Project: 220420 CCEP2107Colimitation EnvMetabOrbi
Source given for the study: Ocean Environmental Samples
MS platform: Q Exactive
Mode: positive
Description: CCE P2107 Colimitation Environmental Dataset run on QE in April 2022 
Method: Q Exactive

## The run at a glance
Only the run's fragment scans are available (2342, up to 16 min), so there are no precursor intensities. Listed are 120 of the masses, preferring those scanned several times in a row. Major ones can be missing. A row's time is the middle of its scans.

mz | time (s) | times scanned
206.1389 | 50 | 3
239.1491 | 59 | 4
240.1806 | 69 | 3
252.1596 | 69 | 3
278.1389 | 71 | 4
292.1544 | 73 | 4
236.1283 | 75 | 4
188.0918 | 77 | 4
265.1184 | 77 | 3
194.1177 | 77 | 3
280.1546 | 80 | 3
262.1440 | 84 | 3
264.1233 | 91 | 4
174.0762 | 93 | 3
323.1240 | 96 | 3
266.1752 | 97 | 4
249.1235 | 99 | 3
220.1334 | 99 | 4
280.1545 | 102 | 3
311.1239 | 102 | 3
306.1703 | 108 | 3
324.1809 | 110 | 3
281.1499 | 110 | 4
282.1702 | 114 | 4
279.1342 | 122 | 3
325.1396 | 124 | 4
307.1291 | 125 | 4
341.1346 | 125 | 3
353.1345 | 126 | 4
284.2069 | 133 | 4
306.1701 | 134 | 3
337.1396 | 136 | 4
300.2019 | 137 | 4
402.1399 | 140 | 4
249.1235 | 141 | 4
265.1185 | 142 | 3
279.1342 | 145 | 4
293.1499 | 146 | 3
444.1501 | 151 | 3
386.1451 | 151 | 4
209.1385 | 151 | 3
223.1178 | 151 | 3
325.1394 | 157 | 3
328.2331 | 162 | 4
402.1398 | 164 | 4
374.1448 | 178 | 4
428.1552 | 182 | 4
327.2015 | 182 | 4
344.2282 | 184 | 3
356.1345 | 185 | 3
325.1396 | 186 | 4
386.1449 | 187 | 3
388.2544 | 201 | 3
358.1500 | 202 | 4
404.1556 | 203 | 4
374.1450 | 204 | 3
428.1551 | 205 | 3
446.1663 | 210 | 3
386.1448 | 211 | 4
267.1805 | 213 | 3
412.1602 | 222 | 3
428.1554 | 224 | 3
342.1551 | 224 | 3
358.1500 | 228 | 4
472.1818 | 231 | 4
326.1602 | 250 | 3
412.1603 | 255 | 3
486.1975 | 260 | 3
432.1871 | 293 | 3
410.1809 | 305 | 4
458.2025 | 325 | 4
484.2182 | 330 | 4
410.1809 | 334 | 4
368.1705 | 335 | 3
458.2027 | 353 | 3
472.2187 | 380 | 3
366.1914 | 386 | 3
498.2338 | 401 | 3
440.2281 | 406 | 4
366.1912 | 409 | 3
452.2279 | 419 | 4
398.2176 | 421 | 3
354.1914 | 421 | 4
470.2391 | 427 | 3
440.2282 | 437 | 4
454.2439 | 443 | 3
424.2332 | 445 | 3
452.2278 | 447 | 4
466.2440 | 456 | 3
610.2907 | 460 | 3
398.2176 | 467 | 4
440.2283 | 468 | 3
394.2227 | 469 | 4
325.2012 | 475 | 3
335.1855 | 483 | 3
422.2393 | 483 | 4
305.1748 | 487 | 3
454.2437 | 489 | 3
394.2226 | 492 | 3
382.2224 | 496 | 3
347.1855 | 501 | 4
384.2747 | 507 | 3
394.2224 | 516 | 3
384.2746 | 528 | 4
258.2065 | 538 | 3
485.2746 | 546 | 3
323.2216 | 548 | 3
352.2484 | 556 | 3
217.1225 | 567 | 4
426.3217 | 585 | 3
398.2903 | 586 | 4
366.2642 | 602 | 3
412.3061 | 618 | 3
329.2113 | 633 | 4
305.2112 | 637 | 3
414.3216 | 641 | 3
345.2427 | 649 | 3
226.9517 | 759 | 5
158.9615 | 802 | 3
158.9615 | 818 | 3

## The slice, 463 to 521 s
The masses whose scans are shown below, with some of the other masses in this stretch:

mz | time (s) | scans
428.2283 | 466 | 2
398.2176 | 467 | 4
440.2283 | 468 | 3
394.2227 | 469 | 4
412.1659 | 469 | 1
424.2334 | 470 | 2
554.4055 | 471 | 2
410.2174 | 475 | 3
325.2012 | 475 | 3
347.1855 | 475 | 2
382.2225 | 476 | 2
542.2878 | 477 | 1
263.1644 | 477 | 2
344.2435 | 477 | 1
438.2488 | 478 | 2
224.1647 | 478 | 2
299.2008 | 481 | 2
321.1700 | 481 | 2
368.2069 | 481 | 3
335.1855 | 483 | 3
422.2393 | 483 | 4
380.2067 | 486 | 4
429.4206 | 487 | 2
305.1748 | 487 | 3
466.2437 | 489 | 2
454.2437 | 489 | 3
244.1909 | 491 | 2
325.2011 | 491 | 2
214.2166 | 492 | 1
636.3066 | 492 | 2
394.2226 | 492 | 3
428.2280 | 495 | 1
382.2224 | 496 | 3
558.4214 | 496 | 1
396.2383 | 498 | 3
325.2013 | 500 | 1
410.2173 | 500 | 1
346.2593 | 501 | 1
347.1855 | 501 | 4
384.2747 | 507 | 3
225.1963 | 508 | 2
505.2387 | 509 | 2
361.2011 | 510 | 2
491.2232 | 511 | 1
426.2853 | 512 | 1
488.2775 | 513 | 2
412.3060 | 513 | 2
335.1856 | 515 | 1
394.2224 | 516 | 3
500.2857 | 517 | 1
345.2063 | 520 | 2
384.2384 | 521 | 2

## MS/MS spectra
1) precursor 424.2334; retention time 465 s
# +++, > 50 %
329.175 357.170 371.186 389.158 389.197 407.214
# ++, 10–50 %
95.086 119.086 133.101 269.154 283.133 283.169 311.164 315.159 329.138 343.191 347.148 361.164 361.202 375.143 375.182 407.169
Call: Ion C22H34NO7+, likely [M+NH4]+ of C22H30O7; structure open.
Peak formulas, by exact mass: 95.086: C7H11+; 119.086: C9H11+; 133.101: C10H13+; 283.169: C19H23O2+; 311.164: C20H23O3+; 315.159: C19H23O4+; 329.138: C19H21O5+; 329.175: C20H25O4+; 343.191: C21H27O4+; 347.148: C19H23O6+; 357.170: C21H25O5+; 361.164: C20H25O6+; 361.202: C21H29O5+; 371.186: C22H27O5+; 375.182: C21H27O6+; 389.197: C22H29O6+

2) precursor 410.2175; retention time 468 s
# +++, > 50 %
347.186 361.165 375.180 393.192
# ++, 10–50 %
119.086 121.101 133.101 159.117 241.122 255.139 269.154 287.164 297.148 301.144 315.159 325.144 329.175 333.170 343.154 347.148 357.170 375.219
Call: Ion C21H32NO7+, likely [M+NH4]+ of C21H28O7; structure open.
Peak formulas, by exact mass: 119.086: C9H11+; 121.101: C9H13+; 133.101: C10H13+; 159.117: C12H15+; 269.154: C18H21O2+; 287.164: C18H23O3+; 297.148: C19H21O3+; 301.144: C18H21O4+; 315.159: C19H23O4+; 325.144: C20H21O4+; 329.175: C20H25O4+; 333.170: C19H25O5+; 343.154: C20H23O5+; 347.186: C20H27O5+; 357.170: C21H25O5+; 361.165: C20H25O6+; 375.180: C21H27O6+; 393.192: C21H29O7+

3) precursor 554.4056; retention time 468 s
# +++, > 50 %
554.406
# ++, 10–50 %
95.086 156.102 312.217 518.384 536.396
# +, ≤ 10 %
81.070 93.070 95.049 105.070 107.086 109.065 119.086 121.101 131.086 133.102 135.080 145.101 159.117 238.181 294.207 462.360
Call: Best formula C31H55NO7 as [M+H]+; not identified further.
Peak formulas, by exact mass: 81.070: C6H9+; 93.070: C7H9+; 95.049: C6H7O+; 95.086: C7H11+; 105.070: C8H9+; 107.086: C8H11+; 109.065: C7H9O+; 119.086: C9H11+; 121.101: C9H13+; 131.086: C10H11+; 133.102: C10H13+; 135.080: C9H11O+; 145.101: C11H13+; 156.102: C8H14NO2+; 159.117: C12H15+; 238.181: C14H24NO2+; 294.207: C17H28NO3+; 312.217: C17H30NO4+; 518.384: C31H52NO5+; 536.396: C31H54NO6+; 554.406: C31H56NO7+ (precursor)

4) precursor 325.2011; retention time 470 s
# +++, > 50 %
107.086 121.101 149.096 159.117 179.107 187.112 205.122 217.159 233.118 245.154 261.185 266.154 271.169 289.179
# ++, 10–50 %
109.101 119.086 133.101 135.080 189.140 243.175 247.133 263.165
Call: Ion formula C18H29O5+; adduct and structure open.
Peak formulas, by exact mass: 107.086: C8H11+; 109.101: C8H13+; 119.086: C9H11+; 121.101: C9H13+; 133.101: C10H13+; 135.080: C9H11O+; 149.096: C10H13O+; 159.117: C12H15+; 179.107: C11H15O2+; 205.122: C13H17O2+; 217.159: C15H21O+; 243.175: C17H23O+; 245.154: C16H21O2+; 247.133: C15H19O3+; 261.185: C17H25O2+; 263.165: C16H23O3+; 271.169: C18H23O2+; 289.179: C18H25O3+

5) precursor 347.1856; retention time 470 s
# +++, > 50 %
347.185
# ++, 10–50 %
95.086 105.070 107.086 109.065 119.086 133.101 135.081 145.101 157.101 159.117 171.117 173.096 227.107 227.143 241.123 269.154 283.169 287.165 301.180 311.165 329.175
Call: Ion formula C20H27O5+; adduct and structure open.
Peak formulas, by exact mass: 95.086: C7H11+; 105.070: C8H9+; 107.086: C8H11+; 109.065: C7H9O+; 119.086: C9H11+; 133.101: C10H13+; 135.081: C9H11O+; 145.101: C11H13+; 157.101: C12H13+; 159.117: C12H15+; 171.117: C13H15+; 173.096: C12H13O+; 227.107: C15H15O2+; 227.143: C16H19O+; 241.123: C16H17O2+; 269.154: C18H21O2+; 283.169: C19H23O2+; 287.165: C18H23O3+; 301.180: C19H25O3+; 311.165: C20H23O3+; 329.175: C20H25O4+; 347.185: C20H27O5+ (precursor)

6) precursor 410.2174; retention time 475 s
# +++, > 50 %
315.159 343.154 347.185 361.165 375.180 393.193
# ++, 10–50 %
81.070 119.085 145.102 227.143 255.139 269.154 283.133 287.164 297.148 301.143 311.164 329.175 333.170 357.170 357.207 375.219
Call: Ion C21H32NO7+, likely [M+NH4]+ of C21H28O7; structure open.
Peak formulas, by exact mass: 81.070: C6H9+; 119.085: C9H11+; 145.102: C11H13+; 227.143: C16H19O+; 269.154: C18H21O2+; 283.133: C18H19O3+; 287.164: C18H23O3+; 297.148: C19H21O3+; 301.143: C18H21O4+; 311.164: C20H23O3+; 315.159: C19H23O4+; 329.175: C20H25O4+; 333.170: C19H25O5+; 343.154: C20H23O5+; 347.185: C20H27O5+; 357.170: C21H25O5+; 361.165: C20H25O6+; 375.180: C21H27O6+

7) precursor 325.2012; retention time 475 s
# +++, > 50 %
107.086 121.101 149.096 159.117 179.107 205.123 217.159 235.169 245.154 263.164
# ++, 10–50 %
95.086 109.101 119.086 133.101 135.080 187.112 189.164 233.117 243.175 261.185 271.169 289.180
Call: Ion formula C18H29O5+; adduct and structure open.
Peak formulas, by exact mass: 95.086: C7H11+; 107.086: C8H11+; 109.101: C8H13+; 119.086: C9H11+; 121.101: C9H13+; 133.101: C10H13+; 135.080: C9H11O+; 149.096: C10H13O+; 159.117: C12H15+; 179.107: C11H15O2+; 189.164: C14H21+; 205.123: C13H17O2+; 217.159: C15H21O+; 235.169: C15H23O2+; 243.175: C17H23O+; 245.154: C16H21O2+; 261.185: C17H25O2+; 263.164: C16H23O3+; 271.169: C18H23O2+; 289.180: C18H25O3+

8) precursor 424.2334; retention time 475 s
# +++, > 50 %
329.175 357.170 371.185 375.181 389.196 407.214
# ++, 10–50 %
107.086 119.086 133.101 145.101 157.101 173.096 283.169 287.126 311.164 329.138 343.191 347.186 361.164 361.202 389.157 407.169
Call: Ion C22H34NO7+, likely [M+NH4]+ of C22H30O7; structure open.
Peak formulas, by exact mass: 107.086: C8H11+; 119.086: C9H11+; 133.101: C10H13+; 145.101: C11H13+; 157.101: C12H13+; 173.096: C12H13O+; 283.169: C19H23O2+; 311.164: C20H23O3+; 329.138: C19H21O5+; 329.175: C20H25O4+; 343.191: C21H27O4+; 347.186: C20H27O5+; 357.170: C21H25O5+; 361.202: C21H29O5+; 371.185: C22H27O5+; 375.181: C21H27O6+; 389.196: C22H29O6+

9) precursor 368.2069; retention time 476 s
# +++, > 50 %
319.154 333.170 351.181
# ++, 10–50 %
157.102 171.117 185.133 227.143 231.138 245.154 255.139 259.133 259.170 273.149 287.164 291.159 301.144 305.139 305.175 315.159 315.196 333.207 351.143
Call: Ion C19H30NO6+, likely [M+NH4]+ of C19H26O6; structure open.
Peak formulas, by exact mass: 157.102: C12H13+; 171.117: C13H15+; 185.133: C14H17+; 227.143: C16H19O+; 231.138: C15H19O2+; 245.154: C16H21O2+; 255.139: C17H19O2+; 259.133: C16H19O3+; 259.170: C17H23O2+; 273.149: C17H21O3+; 287.164: C18H23O3+; 291.159: C17H23O4+; 301.144: C18H21O4+; 305.139: C17H21O5+; 305.175: C18H25O4+; 315.159: C19H23O4+; 319.154: C18H23O5+; 333.170: C19H25O5+; 351.181: C19H27O6+

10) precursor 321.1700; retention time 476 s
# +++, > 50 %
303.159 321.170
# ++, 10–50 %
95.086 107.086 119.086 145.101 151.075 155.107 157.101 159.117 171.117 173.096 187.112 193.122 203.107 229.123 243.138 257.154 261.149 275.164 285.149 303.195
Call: Ion formula C18H25O5+; adduct and structure open.
Peak formulas, by exact mass: 95.086: C7H11+; 107.086: C8H11+; 119.086: C9H11+; 145.101: C11H13+; 151.075: C9H11O2+; 155.107: C9H15O2+; 157.101: C12H13+; 159.117: C12H15+; 171.117: C13H15+; 173.096: C12H13O+; 187.112: C13H15O+; 193.122: C12H17O2+; 203.107: C13H15O2+; 229.123: C15H17O2+; 243.138: C16H19O2+; 257.154: C17H21O2+; 261.149: C16H21O3+; 275.164: C17H23O3+; 285.149: C18H21O3+; 303.159: C18H23O4+; 321.170: C18H25O5+ (precursor)

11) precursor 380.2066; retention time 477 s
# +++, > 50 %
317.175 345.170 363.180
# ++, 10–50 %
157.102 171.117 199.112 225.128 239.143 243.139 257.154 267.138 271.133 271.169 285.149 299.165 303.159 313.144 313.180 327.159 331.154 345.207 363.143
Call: Ion C20H30NO6+, likely [M+NH4]+ of C20H26O6; structure open.
Peak formulas, by exact mass: 157.102: C12H13+; 171.117: C13H15+; 199.112: C14H15O+; 239.143: C17H19O+; 243.139: C16H19O2+; 257.154: C17H21O2+; 267.138: C18H19O2+; 271.133: C17H19O3+; 271.169: C18H23O2+; 285.149: C18H21O3+; 299.165: C19H23O3+; 303.159: C18H23O4+; 313.144: C19H21O4+; 317.175: C19H25O4+; 327.159: C20H23O4+; 331.154: C19H23O5+; 345.170: C20H25O5+; 363.180: C20H27O6+

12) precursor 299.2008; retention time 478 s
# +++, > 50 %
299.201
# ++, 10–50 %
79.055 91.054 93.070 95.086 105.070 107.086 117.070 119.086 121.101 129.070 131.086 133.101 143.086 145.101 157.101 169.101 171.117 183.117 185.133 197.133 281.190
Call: Ion formula C20H27O2+; adduct and structure open.
Peak formulas, by exact mass: 79.055: C6H7+; 91.054: C7H7+; 93.070: C7H9+; 95.086: C7H11+; 105.070: C8H9+; 107.086: C8H11+; 117.070: C9H9+; 119.086: C9H11+; 121.101: C9H13+; 129.070: C10H9+; 131.086: C10H11+; 133.101: C10H13+; 143.086: C11H11+; 145.101: C11H13+; 157.101: C12H13+; 169.101: C13H13+; 171.117: C13H15+; 183.117: C14H15+; 185.133: C14H17+; 197.133: C15H17+; 281.190: C20H25O+; 299.201: C20H27O2+ (precursor)

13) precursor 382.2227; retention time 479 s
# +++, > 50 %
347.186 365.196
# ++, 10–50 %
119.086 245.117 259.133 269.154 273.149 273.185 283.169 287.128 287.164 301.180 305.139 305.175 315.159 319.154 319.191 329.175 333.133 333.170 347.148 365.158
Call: Ion C20H32NO6+, likely [M+NH4]+ of C20H28O6; structure open.
Peak formulas, by exact mass: 119.086: C9H11+; 269.154: C18H21O2+; 273.149: C17H21O3+; 273.185: C18H25O2+; 283.169: C19H23O2+; 287.128: C17H19O4+; 287.164: C18H23O3+; 301.180: C19H25O3+; 305.139: C17H21O5+; 305.175: C18H25O4+; 315.159: C19H23O4+; 319.154: C18H23O5+; 319.191: C19H27O4+; 329.175: C20H25O4+; 333.170: C19H25O5+; 347.186: C20H27O5+; 365.196: C20H29O6+

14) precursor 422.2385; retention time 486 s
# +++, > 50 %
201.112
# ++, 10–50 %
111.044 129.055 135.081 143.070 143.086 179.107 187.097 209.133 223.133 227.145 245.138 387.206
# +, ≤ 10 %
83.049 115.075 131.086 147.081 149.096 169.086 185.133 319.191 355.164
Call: Ion C19H36NO9+, likely [M+NH4]+ of C19H32O9; structure open. This scan alone may not settle the call.
Peak formulas, by exact mass: 83.049: C5H7O+; 111.044: C6H7O2+; 115.075: C6H11O2+; 129.055: C6H9O3+; 131.086: C10H11+; 135.081: C9H11O+; 143.070: C7H11O3+; 143.086: C11H11+; 147.081: C10H11O+; 149.096: C10H13O+; 169.086: C9H13O3+; 179.107: C11H15O2+; 185.133: C14H17+; 187.097: C9H15O4+; 201.112: C10H17O4+; 209.133: C16H17+; 223.133: C13H19O3+; 245.138: C12H21O5+

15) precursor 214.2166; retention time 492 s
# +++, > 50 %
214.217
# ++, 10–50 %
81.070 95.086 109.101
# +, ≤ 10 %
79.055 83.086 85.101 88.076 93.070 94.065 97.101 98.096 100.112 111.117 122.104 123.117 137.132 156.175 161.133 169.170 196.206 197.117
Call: Ion C13H28NO+, likely [M+H]+ of C13H27NO; structure open.
Possible structures for C13H27NO [M+H]+ (probability): 2-aminotridec-4-en-1-ol, CCCCCCCCC=CCC(N)CO 0.23; 13-aminotridecan-2-one, CC(=O)CCCCCCCCCCCN 0.13; 11-(oxiran-2-yl)undecan-1-amine, NCCCCCCCCCCCC1CO1 0.08; not listed 0.56
Peak formulas, by exact mass: 79.055: C6H7+; 81.070: C6H9+; 83.086: C6H11+; 85.101: C6H13+; 93.070: C7H9+; 95.086: C7H11+; 97.101: C7H13+; 100.112: C6H14N+; 109.101: C8H13+; 111.117: C8H15+; 137.132: C10H17+; 196.206: C13H26N+; 214.217: C13H28NO+ (precursor)

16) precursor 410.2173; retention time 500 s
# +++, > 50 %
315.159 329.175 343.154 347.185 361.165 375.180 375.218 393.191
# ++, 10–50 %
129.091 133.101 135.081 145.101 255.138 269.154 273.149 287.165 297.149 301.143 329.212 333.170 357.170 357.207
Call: Ion C21H32NO7+, likely [M+NH4]+ of C21H28O7; structure open. This scan alone may not settle the call.
Peak formulas, by exact mass: 129.091: C7H13O2+; 133.101: C10H13+; 135.081: C9H11O+; 145.101: C11H13+; 269.154: C18H21O2+; 273.149: C17H21O3+; 287.165: C18H23O3+; 297.149: C19H21O3+; 301.143: C18H21O4+; 315.159: C19H23O4+; 329.175: C20H25O4+; 333.170: C19H25O5+; 343.154: C20H23O5+; 347.185: C20H27O5+; 357.170: C21H25O5+; 361.165: C20H25O6+; 375.180: C21H27O6+; 393.191: C21H29O7+

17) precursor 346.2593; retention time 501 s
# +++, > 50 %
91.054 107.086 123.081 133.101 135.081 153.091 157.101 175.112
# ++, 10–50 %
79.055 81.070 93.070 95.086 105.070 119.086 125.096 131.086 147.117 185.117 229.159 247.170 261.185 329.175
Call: Ion C18H36NO5+, likely [M+NH4]+ of C18H32O5; structure open.
Peak formulas, by exact mass: 79.055: C6H7+; 81.070: C6H9+; 91.054: C7H7+; 93.070: C7H9+; 95.086: C7H11+; 105.070: C8H9+; 107.086: C8H11+; 119.086: C9H11+; 123.081: C8H11O+; 125.096: C8H13O+; 131.086: C10H11+; 133.101: C10H13+; 135.081: C9H11O+; 147.117: C11H15+; 153.091: C9H13O2+; 157.101: C12H13+; 175.112: C12H15O+; 185.117: C10H17O3+; 229.159: C16H21O+; 247.170: C16H23O2+; 261.185: C17H25O2+

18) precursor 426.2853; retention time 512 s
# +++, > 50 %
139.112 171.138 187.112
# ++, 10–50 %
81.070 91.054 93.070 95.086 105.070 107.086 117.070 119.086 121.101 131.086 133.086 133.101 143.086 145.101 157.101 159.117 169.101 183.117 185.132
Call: Tentative composition C23H40NO6+.
Peak formulas, by exact mass: 81.070: C6H9+; 91.054: C7H7+; 93.070: C7H9+; 95.086: C7H11+; 105.070: C8H9+; 107.086: C8H11+; 117.070: C9H9+; 119.086: C9H11+; 121.101: C9H13+; 131.086: C10H11+; 133.101: C10H13+; 139.112: C9H15O+; 143.086: C11H11+; 145.101: C11H13+; 157.101: C12H13+; 159.117: C12H15+; 169.101: C13H13+; 171.138: C10H19O2+; 183.117: C14H15+; 185.132: C14H17+; 187.112: C13H15O+

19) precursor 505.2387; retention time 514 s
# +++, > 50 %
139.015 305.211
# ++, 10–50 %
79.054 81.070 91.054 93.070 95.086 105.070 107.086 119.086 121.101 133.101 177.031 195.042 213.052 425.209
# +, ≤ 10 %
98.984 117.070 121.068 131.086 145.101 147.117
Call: Small ions: 147.117 C11H15+, 145.101 C11H13+, 133.101 C10H13+, 131.086 C10H11+, 121.101 C9H13+, 119.086 C9H11+, 117.070 C9H9+, 107.086 C8H11+, 105.070 C8H9+, 95.086 C7H11+, 93.070 C7H9+, 91.054 C7H7+, 81.070 C6H9+, 79.054 C6H7+.

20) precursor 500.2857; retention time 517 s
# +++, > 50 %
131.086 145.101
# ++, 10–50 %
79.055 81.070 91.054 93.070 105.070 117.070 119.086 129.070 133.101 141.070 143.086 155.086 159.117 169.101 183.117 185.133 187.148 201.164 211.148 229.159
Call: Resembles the [M+NH4]+ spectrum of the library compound (C=CC1(C)CC(OC(=O)C(=CCOC(C)=O)CO)C(C(=C)C(=O)OC)C(O)C1C(=C)CO, m/z 470.2385); the precursor differs by +C2H6. Ion C25H42NO9+, neutral C25H38O9. The link is tentative.
Peak formulas, by exact mass: 79.055: C6H7+; 81.070: C6H9+; 91.054: C7H7+; 93.070: C7H9+; 105.070: C8H9+; 117.070: C9H9+; 119.086: C9H11+; 129.070: C10H9+; 131.086: C10H11+; 133.101: C10H13+; 141.070: C11H9+; 143.086: C11H11+; 145.101: C11H13+; 155.086: C12H11+; 159.117: C12H15+; 183.117: C14H15+; 185.133: C14H17+; 187.148: C14H19+; 201.164: C15H21+; 211.148: C16H19+; 229.159: C16H21O+

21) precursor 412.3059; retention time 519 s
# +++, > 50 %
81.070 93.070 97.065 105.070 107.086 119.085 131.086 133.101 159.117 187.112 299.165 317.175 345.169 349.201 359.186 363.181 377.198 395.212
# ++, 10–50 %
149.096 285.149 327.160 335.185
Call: Ion C23H42NO5+, likely [M+NH4]+ of C23H38O5; structure open.
Peak formulas, by exact mass: 81.070: C6H9+; 93.070: C7H9+; 97.065: C6H9O+; 105.070: C8H9+; 107.086: C8H11+; 119.085: C9H11+; 131.086: C10H11+; 133.101: C10H13+; 149.096: C10H13O+; 159.117: C12H15+; 187.112: C13H15O+

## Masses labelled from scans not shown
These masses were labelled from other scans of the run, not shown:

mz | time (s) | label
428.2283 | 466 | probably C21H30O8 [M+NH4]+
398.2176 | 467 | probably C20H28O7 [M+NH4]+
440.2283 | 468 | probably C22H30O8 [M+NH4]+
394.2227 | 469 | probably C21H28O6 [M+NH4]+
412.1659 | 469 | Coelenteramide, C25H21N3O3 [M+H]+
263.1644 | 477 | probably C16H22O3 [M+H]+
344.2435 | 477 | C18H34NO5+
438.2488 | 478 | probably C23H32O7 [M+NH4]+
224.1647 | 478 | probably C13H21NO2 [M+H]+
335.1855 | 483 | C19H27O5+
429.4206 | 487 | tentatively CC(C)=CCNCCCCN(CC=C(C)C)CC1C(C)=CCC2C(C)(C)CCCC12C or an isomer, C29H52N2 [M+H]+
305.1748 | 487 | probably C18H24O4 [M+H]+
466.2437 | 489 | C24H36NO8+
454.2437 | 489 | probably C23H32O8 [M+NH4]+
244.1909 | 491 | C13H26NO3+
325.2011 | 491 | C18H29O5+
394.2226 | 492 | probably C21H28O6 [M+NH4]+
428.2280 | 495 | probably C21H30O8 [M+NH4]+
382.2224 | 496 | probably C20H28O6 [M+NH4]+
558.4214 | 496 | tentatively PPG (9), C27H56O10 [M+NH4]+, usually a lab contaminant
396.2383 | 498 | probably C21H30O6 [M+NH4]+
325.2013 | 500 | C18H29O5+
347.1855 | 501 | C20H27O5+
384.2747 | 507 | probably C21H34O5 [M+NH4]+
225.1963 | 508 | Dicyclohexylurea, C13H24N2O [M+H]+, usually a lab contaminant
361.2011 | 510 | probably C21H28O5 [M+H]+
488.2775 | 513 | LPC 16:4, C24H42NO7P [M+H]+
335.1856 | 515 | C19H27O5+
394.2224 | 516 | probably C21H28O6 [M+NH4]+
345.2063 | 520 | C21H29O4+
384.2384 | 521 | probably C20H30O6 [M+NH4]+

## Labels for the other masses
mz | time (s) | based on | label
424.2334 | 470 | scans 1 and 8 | probably C22H30O7 [M+NH4]+
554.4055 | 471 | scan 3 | probably C31H55NO7 [M+H]+
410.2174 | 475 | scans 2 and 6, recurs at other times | probably C21H28O7 [M+NH4]+ (perhaps background, or a peak's tail)
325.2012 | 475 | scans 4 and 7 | C18H29O5+
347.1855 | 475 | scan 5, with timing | probably [M+H-H2O]+ of the molecule that gives 382.2225 (C20H28O6)
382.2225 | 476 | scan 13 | probably C20H28O6 [M+NH4]+
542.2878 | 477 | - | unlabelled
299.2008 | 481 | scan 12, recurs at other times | C20H27O2+ (perhaps background, or a peak's tail)
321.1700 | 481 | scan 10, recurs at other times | C18H25O5+ (perhaps background, or a peak's tail)
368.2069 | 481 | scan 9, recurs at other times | probably C19H26O6 [M+NH4]+ (perhaps background, or a peak's tail)
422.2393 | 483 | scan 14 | probably C19H32O9 [M+NH4]+
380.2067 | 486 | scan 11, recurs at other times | probably C20H26O6 [M+NH4]+ (perhaps background, or a peak's tail)
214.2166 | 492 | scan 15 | probably C13H27NO [M+H]+
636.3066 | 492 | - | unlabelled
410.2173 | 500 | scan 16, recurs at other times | probably C21H28O7 [M+NH4]+ (perhaps background, or a peak's tail)
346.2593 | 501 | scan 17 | probably C18H32O5 [M+NH4]+
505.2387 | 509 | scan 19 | unlabelled
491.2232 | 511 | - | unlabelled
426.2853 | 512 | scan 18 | tentatively C23H40NO6+
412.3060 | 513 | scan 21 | probably C23H38O5 [M+NH4]+
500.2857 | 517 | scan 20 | probably C25H38O9 [M+NH4]+

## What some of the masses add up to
- At 476 s, 2 masses probably come from one molecule, C20H28O6: 382.2225 [M+NH4]+ and 347.1855 [M+H-H2O]+.